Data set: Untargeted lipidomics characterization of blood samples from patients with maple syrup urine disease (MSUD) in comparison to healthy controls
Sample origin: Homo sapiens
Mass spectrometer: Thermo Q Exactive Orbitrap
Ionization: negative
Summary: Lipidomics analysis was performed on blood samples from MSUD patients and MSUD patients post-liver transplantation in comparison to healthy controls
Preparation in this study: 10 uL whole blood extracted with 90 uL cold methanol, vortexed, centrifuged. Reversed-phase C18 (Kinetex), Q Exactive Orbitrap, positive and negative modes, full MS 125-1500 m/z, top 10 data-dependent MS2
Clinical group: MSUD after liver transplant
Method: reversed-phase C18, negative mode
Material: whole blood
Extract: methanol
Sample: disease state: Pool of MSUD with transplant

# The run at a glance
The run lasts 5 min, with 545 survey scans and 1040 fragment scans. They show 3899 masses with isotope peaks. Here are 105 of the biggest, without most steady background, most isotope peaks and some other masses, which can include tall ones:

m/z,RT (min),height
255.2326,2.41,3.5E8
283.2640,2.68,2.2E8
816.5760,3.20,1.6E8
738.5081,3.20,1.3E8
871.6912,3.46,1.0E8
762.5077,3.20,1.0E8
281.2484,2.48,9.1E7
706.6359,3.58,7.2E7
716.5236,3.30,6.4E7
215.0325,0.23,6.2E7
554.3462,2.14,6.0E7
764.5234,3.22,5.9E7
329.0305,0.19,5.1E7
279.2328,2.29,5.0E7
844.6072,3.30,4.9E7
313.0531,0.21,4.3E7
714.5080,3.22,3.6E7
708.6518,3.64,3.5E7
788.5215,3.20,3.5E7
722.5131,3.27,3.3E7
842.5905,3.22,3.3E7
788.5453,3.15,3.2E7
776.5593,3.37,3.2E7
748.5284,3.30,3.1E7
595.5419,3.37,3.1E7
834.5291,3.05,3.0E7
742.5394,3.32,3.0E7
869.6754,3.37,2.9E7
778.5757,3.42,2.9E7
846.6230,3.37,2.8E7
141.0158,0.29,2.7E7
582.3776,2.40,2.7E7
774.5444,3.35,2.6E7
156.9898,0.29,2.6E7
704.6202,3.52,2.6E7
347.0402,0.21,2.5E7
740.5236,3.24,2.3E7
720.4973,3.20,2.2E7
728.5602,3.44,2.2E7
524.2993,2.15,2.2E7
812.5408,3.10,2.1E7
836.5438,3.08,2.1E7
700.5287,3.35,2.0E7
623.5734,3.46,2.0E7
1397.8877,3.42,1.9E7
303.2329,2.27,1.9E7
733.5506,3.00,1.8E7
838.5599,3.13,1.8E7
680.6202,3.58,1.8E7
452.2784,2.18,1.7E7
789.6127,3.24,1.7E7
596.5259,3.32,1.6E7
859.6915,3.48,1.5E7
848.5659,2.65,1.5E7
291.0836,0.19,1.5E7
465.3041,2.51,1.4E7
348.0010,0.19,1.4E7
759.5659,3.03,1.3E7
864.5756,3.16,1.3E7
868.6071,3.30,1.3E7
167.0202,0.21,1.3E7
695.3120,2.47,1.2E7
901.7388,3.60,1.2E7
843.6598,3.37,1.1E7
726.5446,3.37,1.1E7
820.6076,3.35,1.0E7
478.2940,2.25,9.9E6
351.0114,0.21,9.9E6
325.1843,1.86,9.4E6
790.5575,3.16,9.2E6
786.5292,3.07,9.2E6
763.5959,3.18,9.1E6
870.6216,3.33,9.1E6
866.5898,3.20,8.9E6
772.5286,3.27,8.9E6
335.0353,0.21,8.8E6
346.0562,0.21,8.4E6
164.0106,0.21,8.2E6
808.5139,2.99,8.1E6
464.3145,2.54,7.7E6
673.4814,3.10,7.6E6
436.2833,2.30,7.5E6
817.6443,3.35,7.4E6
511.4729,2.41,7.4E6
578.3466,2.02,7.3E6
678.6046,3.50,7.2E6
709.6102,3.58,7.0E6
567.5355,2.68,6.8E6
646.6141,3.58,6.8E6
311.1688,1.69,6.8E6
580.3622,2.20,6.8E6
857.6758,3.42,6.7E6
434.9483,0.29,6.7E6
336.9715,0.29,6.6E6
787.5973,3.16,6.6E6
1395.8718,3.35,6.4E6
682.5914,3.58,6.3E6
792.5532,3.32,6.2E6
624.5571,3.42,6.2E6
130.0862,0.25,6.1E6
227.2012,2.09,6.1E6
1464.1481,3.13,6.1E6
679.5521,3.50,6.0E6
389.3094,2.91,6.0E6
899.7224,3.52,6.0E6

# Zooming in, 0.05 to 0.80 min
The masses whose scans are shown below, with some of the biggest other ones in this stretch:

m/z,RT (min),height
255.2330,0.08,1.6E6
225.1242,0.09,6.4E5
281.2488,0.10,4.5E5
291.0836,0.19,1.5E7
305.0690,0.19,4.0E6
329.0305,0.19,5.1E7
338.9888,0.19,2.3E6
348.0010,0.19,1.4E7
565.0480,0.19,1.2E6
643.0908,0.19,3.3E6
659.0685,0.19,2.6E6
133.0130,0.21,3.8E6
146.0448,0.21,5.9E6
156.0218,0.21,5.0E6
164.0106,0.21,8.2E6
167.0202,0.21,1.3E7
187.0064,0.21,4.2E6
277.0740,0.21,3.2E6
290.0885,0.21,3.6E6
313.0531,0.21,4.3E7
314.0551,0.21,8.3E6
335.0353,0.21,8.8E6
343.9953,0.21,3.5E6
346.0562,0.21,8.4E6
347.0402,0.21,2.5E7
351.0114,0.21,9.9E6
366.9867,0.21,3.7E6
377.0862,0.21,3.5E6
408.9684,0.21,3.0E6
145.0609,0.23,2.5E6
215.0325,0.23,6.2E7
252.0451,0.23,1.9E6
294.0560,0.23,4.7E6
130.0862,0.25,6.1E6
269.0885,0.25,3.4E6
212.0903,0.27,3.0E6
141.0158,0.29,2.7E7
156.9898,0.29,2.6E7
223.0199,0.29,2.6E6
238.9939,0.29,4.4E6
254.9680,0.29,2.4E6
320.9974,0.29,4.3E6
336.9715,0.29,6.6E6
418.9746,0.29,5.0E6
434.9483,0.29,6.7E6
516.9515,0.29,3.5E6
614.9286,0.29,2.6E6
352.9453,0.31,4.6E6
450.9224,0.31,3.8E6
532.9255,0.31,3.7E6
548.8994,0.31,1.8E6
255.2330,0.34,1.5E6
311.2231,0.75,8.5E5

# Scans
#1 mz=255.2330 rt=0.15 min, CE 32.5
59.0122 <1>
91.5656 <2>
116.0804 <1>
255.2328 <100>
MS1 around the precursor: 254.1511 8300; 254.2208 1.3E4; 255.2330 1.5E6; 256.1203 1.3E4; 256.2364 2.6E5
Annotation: The ion is C16H31O2-. This scan alone may not settle the call.

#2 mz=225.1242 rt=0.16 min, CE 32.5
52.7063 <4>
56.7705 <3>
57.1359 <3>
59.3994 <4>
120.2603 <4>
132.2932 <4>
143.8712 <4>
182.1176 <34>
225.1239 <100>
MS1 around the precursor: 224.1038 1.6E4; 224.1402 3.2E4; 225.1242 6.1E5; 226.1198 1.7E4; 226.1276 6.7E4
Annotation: Ion C11H17N2O3-, likely [M-H]- of C11H18N2O3; structure open. Class: Diazines. This scan alone may not settle the call.
Chance of each structure for C11H18N2O3 [M-H]-: pentobarbital, CCCC(C)C1(CC)C(=O)NC(=O)NC1=O, p=0.36; 5-butyl-5-propyl-1,3-diazinane-2,4,6-trione, CCCCC1(CCC)C(=O)NC(=O)NC1=O, p=0.03; none of these, p=0.61
Annotated peaks: 225.1239 = C11H17N2O3- (precursor); 182.1176 = C10H16NO2- loss of HNCO

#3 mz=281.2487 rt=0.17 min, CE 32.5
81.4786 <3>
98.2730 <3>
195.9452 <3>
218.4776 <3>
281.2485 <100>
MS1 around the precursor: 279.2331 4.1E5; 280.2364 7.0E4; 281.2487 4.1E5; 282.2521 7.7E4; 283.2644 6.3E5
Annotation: Tentative composition C18H33O2-. This scan alone may not settle the call.

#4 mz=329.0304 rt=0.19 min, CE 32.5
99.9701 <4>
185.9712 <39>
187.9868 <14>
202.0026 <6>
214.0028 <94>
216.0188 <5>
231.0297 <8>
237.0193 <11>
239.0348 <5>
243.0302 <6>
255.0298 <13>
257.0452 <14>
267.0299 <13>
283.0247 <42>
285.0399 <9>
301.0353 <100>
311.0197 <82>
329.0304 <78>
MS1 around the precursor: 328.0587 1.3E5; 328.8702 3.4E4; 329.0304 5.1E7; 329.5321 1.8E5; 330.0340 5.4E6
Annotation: Tentative composition C16H9O8-. The call may need more than this one scan.
Annotated peaks: 329.0304 = C16H9O8- (precursor); 301.0353 = C15H9O7- loss of CO; 285.0399 = C15H9O6- loss of CO2; 257.0452 = C14H9O5- loss of C2O3; 243.0302 = C13H7O5- loss of C3H2O3; 231.0297 = C12H7O5- loss of C4H2O3

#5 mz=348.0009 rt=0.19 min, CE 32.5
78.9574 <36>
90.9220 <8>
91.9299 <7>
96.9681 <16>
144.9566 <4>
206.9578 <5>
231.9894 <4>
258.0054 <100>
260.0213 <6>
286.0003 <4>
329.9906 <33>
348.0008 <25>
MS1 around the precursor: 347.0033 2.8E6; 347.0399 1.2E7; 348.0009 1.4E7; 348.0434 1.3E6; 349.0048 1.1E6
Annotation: Likely inorganic or metal-containing ion. This scan alone may not settle the call.

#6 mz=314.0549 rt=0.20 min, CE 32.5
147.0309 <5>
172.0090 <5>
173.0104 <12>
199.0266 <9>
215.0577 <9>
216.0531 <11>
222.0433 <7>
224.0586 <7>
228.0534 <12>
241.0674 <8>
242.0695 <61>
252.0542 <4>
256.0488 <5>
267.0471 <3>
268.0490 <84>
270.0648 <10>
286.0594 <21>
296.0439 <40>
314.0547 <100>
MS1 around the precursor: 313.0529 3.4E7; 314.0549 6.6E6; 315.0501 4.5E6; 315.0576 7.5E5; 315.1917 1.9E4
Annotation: Neutral losses: H2O to 296.0439, CO to 286.0594, CH2O2 to 268.0490, C3H2O3 to 228.0534. Formula candidates: C11H13N3O6P-, score 0.60. If C11H13N3O6P-: fragment formulas: 296.0439 C11H11N3O5P-, 286.0594 C10H13N3O5P-, 270.0648 C10H13N3O4P-, 268.0490 C10H11N3O4P-, 256.0488 C9H11N3O4P-, 252.0542 C10H11N3O3P-, 242.0695 C9H13N3O3P-, 228.0534 C8H11N3O3P-, 216.0531 C7H11N3O3P-, 199.0266 C7H8N2O3P-.

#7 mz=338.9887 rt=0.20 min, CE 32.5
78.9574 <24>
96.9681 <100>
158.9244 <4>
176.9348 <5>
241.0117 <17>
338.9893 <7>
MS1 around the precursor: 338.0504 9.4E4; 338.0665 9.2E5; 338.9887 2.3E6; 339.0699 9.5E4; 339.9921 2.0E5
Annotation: Tentative composition C6H13O12P2-. The call may need more than this one scan. Much of the strong signal is not assigned to this ion.

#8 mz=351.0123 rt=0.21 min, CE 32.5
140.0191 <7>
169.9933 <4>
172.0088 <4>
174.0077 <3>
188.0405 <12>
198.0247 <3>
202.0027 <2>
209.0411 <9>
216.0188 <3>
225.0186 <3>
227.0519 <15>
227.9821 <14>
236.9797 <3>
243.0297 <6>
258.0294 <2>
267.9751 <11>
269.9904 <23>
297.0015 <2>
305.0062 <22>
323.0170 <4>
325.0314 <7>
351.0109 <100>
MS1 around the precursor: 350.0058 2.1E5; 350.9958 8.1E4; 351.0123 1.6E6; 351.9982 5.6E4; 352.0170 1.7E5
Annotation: Elutes with scan 4, and together they fit one molecule, C16H10O8, as [M-H]- there and [M+Na-2H]- here. That would make the ion C16H8NaO8-.

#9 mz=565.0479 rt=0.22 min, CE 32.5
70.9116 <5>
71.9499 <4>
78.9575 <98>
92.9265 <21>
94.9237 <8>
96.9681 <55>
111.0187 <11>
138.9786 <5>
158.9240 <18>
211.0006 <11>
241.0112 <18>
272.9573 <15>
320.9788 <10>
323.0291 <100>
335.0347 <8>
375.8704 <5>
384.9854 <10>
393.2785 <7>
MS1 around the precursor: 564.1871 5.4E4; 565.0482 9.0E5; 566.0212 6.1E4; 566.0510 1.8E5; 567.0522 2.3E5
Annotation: Neutral formula C15H24N2O17P2 ([M-H]-); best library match Uridine diphosphate glucose, SMILES O=c1nc(O)ccn1C1OC(COP(=O)(O)OP(=O)(O)OC2OC(CO)C(O)C(O)C2O)C(O)C1O. Isomers are not excluded. Compound class: Nucleosides, nucleotides, and analogues / Pyrimidine nucleotides.
Annotated peaks: 320.9788 = C6H11O11P2-; 241.0112 = C6H10O8P-; 211.0006 = C5H8O7P-

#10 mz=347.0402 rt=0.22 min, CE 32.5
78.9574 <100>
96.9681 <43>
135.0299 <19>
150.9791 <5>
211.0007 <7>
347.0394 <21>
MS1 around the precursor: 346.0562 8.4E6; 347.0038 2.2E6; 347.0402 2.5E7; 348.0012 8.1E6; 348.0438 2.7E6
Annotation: Tentative composition C16H11O9-. This ion alone may not settle the call. Much of the strong signal is not assigned to this ion.

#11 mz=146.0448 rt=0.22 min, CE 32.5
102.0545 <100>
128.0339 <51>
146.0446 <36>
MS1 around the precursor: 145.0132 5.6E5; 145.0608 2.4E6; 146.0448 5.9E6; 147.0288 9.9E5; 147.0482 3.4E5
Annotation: Neutral losses: H2O to 128.0339, CO2 to 102.0545.

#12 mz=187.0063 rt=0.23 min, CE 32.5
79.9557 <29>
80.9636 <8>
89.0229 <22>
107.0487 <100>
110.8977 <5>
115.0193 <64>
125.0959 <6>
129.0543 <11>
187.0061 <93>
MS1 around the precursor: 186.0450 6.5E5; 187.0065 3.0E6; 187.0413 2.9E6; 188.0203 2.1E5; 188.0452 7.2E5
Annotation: Ion C7H7O4S-, likely [M-H]- of C7H8O4S; structure open. The spectrum may be mixed.

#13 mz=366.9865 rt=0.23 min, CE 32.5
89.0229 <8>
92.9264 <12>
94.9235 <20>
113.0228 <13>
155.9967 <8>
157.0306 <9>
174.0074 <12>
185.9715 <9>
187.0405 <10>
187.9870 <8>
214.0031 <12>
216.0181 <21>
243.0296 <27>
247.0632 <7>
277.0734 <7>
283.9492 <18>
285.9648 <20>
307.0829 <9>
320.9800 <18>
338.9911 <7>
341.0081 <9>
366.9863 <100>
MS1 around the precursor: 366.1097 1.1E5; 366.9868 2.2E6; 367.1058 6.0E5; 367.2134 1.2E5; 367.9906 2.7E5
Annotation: Likely metal adduct ion.

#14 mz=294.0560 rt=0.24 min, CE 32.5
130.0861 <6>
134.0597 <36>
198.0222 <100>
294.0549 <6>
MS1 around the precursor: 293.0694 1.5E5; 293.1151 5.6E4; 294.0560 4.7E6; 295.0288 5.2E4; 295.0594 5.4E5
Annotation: Unassigned.

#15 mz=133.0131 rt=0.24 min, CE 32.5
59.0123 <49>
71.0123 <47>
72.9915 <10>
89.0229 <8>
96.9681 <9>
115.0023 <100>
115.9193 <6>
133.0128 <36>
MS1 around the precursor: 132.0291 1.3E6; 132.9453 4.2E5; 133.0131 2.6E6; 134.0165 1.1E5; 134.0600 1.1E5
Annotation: Neutral losses: H2O to 115.0023, C2H4O2 to 72.9915, C2H2O3 to 59.0123.

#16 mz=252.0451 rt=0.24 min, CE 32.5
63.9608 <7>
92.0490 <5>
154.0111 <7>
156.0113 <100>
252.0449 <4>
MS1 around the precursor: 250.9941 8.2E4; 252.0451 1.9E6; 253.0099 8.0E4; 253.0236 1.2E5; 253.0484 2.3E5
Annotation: Ion C10H10N3O3S-, likely [M-H]- of C10H11N3O3S; structure open. The call may need more than this one scan.
Annotated peaks: 252.0449 = C10H10N3O3S- (precursor); 156.0113 = C6H6NO2S- loss of C4H4N2O

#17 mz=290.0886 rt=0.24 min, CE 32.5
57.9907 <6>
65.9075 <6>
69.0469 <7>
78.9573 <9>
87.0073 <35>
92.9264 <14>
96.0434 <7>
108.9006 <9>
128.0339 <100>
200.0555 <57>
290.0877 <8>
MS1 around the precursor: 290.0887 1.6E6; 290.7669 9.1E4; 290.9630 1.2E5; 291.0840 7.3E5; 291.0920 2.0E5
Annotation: The ion is C11H16NO8-. This scan alone may not settle the call.

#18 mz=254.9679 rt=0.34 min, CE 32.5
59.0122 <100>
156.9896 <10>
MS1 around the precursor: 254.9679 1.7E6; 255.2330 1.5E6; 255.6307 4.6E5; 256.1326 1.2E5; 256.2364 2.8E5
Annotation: Likely salt cluster ion: C6H9O6K2-. This scan alone may not settle the call.

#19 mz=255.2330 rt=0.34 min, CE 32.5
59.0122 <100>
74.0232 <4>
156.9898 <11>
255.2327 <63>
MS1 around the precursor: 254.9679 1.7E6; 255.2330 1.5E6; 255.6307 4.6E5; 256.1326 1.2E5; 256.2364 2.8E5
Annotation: Ion C16H31O2-, likely [M-H]- of C16H32O2; structure open. Much of the strong signal is not assigned to this ion. The spectrum may be mixed.

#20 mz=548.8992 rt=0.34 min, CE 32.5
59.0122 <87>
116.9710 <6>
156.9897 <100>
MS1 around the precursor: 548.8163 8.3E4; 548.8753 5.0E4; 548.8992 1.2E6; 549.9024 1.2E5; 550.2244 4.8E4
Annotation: Likely salt cluster ion: C6H12O18P2Na5-.

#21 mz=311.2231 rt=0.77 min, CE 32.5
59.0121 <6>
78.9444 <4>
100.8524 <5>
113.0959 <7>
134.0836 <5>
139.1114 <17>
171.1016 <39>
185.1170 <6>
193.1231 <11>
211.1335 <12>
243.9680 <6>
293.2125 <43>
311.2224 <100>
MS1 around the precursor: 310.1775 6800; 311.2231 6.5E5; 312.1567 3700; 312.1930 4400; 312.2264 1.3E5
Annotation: Ion C18H31O4-, likely [M-H]- of C18H32O4; structure open. This scan alone may not settle the call.
Chance of each structure for C18H32O4 [M-H]-: CCCCCC1OC1CC1OC1CCCCCCCC(=O)O, p=0.16; none of these, p=0.84
Annotated peaks: 311.2224 = C18H31O4- (precursor); 293.2125 = C18H29O3- loss of H2O; 211.1335 = C12H19O3-; 193.1231 = C12H17O2-; 171.1016 = C9H15O3-

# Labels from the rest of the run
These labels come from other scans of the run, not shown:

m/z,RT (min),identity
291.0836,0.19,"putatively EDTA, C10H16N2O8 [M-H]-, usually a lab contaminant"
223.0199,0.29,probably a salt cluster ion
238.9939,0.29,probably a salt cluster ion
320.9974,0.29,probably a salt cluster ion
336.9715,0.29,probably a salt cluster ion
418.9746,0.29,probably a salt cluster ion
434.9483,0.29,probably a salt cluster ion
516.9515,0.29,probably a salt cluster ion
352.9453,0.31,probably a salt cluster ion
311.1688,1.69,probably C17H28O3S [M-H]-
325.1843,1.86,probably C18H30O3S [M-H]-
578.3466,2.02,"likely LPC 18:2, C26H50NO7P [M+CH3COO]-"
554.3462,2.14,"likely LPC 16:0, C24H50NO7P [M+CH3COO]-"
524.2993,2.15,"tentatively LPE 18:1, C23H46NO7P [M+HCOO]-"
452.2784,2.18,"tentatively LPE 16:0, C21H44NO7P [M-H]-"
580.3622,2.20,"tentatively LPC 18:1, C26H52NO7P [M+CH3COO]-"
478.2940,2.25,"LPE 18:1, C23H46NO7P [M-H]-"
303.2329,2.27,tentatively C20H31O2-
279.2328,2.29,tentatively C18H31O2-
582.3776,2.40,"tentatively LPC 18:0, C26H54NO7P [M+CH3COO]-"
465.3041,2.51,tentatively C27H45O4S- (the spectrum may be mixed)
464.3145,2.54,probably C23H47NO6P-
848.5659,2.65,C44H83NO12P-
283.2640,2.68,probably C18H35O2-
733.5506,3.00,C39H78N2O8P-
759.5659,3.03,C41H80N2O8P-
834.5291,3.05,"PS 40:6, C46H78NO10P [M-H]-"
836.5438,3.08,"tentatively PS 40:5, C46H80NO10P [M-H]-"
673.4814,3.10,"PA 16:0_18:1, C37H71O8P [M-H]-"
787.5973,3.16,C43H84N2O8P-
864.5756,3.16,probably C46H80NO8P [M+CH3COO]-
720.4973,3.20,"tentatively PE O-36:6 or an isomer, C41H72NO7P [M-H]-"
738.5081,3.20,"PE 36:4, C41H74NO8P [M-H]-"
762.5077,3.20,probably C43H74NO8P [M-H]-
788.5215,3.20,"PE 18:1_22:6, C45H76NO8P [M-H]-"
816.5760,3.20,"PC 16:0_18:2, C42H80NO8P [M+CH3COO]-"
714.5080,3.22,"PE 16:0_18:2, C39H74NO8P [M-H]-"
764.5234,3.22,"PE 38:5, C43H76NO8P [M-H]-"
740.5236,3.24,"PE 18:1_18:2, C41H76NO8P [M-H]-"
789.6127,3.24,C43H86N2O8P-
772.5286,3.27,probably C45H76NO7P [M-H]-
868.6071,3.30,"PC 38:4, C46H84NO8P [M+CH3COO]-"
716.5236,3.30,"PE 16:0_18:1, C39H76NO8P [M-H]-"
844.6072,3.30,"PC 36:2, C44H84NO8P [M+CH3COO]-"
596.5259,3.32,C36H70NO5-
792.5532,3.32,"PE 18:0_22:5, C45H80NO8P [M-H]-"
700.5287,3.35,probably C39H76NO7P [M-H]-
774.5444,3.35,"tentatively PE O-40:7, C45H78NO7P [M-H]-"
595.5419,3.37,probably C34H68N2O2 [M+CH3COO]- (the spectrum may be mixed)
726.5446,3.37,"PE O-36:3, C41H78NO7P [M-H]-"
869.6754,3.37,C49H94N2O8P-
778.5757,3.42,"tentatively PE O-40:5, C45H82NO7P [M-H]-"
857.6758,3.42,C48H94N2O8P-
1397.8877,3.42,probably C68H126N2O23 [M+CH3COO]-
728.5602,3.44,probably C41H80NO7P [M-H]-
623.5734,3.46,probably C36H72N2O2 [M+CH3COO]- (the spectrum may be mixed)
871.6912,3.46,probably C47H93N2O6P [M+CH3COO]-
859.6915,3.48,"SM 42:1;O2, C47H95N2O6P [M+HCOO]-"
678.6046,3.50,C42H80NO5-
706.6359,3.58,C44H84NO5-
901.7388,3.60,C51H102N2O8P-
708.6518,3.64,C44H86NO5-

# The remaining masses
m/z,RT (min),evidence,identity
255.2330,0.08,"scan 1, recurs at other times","probably C16H31O2- (perhaps background, or a peak's tail)"
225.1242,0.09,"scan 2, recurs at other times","probably C11H18N2O3 [M-H]- (perhaps background, or a peak's tail)"
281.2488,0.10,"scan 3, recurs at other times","tentatively C18H33O2- (perhaps background, or a peak's tail)"
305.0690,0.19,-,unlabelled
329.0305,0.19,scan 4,tentatively C16H9O8-
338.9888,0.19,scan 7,tentatively C6H13O12P2- (the spectrum may be mixed)
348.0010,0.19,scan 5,probably an inorganic or metal-containing ion
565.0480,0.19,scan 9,"putatively Uridine diphosphate glucose or an isomer, C15H24N2O17P2 [M-H]-"
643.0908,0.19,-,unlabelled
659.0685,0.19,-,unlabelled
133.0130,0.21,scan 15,unlabelled
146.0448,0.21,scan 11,unlabelled
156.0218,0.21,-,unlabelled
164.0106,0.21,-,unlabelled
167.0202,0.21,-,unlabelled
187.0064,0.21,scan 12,probably C7H8O4S [M-H]- (the spectrum may be mixed)
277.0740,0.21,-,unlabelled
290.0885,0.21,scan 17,probably C11H16NO8-
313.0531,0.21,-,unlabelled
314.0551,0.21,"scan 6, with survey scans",probably an isotope peak of 313.0531
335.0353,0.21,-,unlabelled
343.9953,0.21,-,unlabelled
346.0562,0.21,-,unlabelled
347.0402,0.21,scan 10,tentatively C16H11O9- (the spectrum may be mixed)
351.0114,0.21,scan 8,probably C16H8NaO8-
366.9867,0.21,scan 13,probably a metal adduct ion
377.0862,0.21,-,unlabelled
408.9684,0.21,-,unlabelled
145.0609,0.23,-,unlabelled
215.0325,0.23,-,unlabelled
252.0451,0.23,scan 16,probably C10H11N3O3S [M-H]-
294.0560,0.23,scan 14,unlabelled
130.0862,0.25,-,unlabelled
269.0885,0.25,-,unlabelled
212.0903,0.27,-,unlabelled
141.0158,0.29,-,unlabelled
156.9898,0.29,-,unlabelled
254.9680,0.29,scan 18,probably a salt cluster ion
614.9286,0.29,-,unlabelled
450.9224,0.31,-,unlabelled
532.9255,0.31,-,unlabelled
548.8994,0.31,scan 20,probably a salt cluster ion
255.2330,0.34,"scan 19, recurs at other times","probably C16H32O2 [M-H]- (the spectrum may be mixed) (perhaps background, or a peak's tail)"
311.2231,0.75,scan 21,probably C18H32O4 [M-H]-
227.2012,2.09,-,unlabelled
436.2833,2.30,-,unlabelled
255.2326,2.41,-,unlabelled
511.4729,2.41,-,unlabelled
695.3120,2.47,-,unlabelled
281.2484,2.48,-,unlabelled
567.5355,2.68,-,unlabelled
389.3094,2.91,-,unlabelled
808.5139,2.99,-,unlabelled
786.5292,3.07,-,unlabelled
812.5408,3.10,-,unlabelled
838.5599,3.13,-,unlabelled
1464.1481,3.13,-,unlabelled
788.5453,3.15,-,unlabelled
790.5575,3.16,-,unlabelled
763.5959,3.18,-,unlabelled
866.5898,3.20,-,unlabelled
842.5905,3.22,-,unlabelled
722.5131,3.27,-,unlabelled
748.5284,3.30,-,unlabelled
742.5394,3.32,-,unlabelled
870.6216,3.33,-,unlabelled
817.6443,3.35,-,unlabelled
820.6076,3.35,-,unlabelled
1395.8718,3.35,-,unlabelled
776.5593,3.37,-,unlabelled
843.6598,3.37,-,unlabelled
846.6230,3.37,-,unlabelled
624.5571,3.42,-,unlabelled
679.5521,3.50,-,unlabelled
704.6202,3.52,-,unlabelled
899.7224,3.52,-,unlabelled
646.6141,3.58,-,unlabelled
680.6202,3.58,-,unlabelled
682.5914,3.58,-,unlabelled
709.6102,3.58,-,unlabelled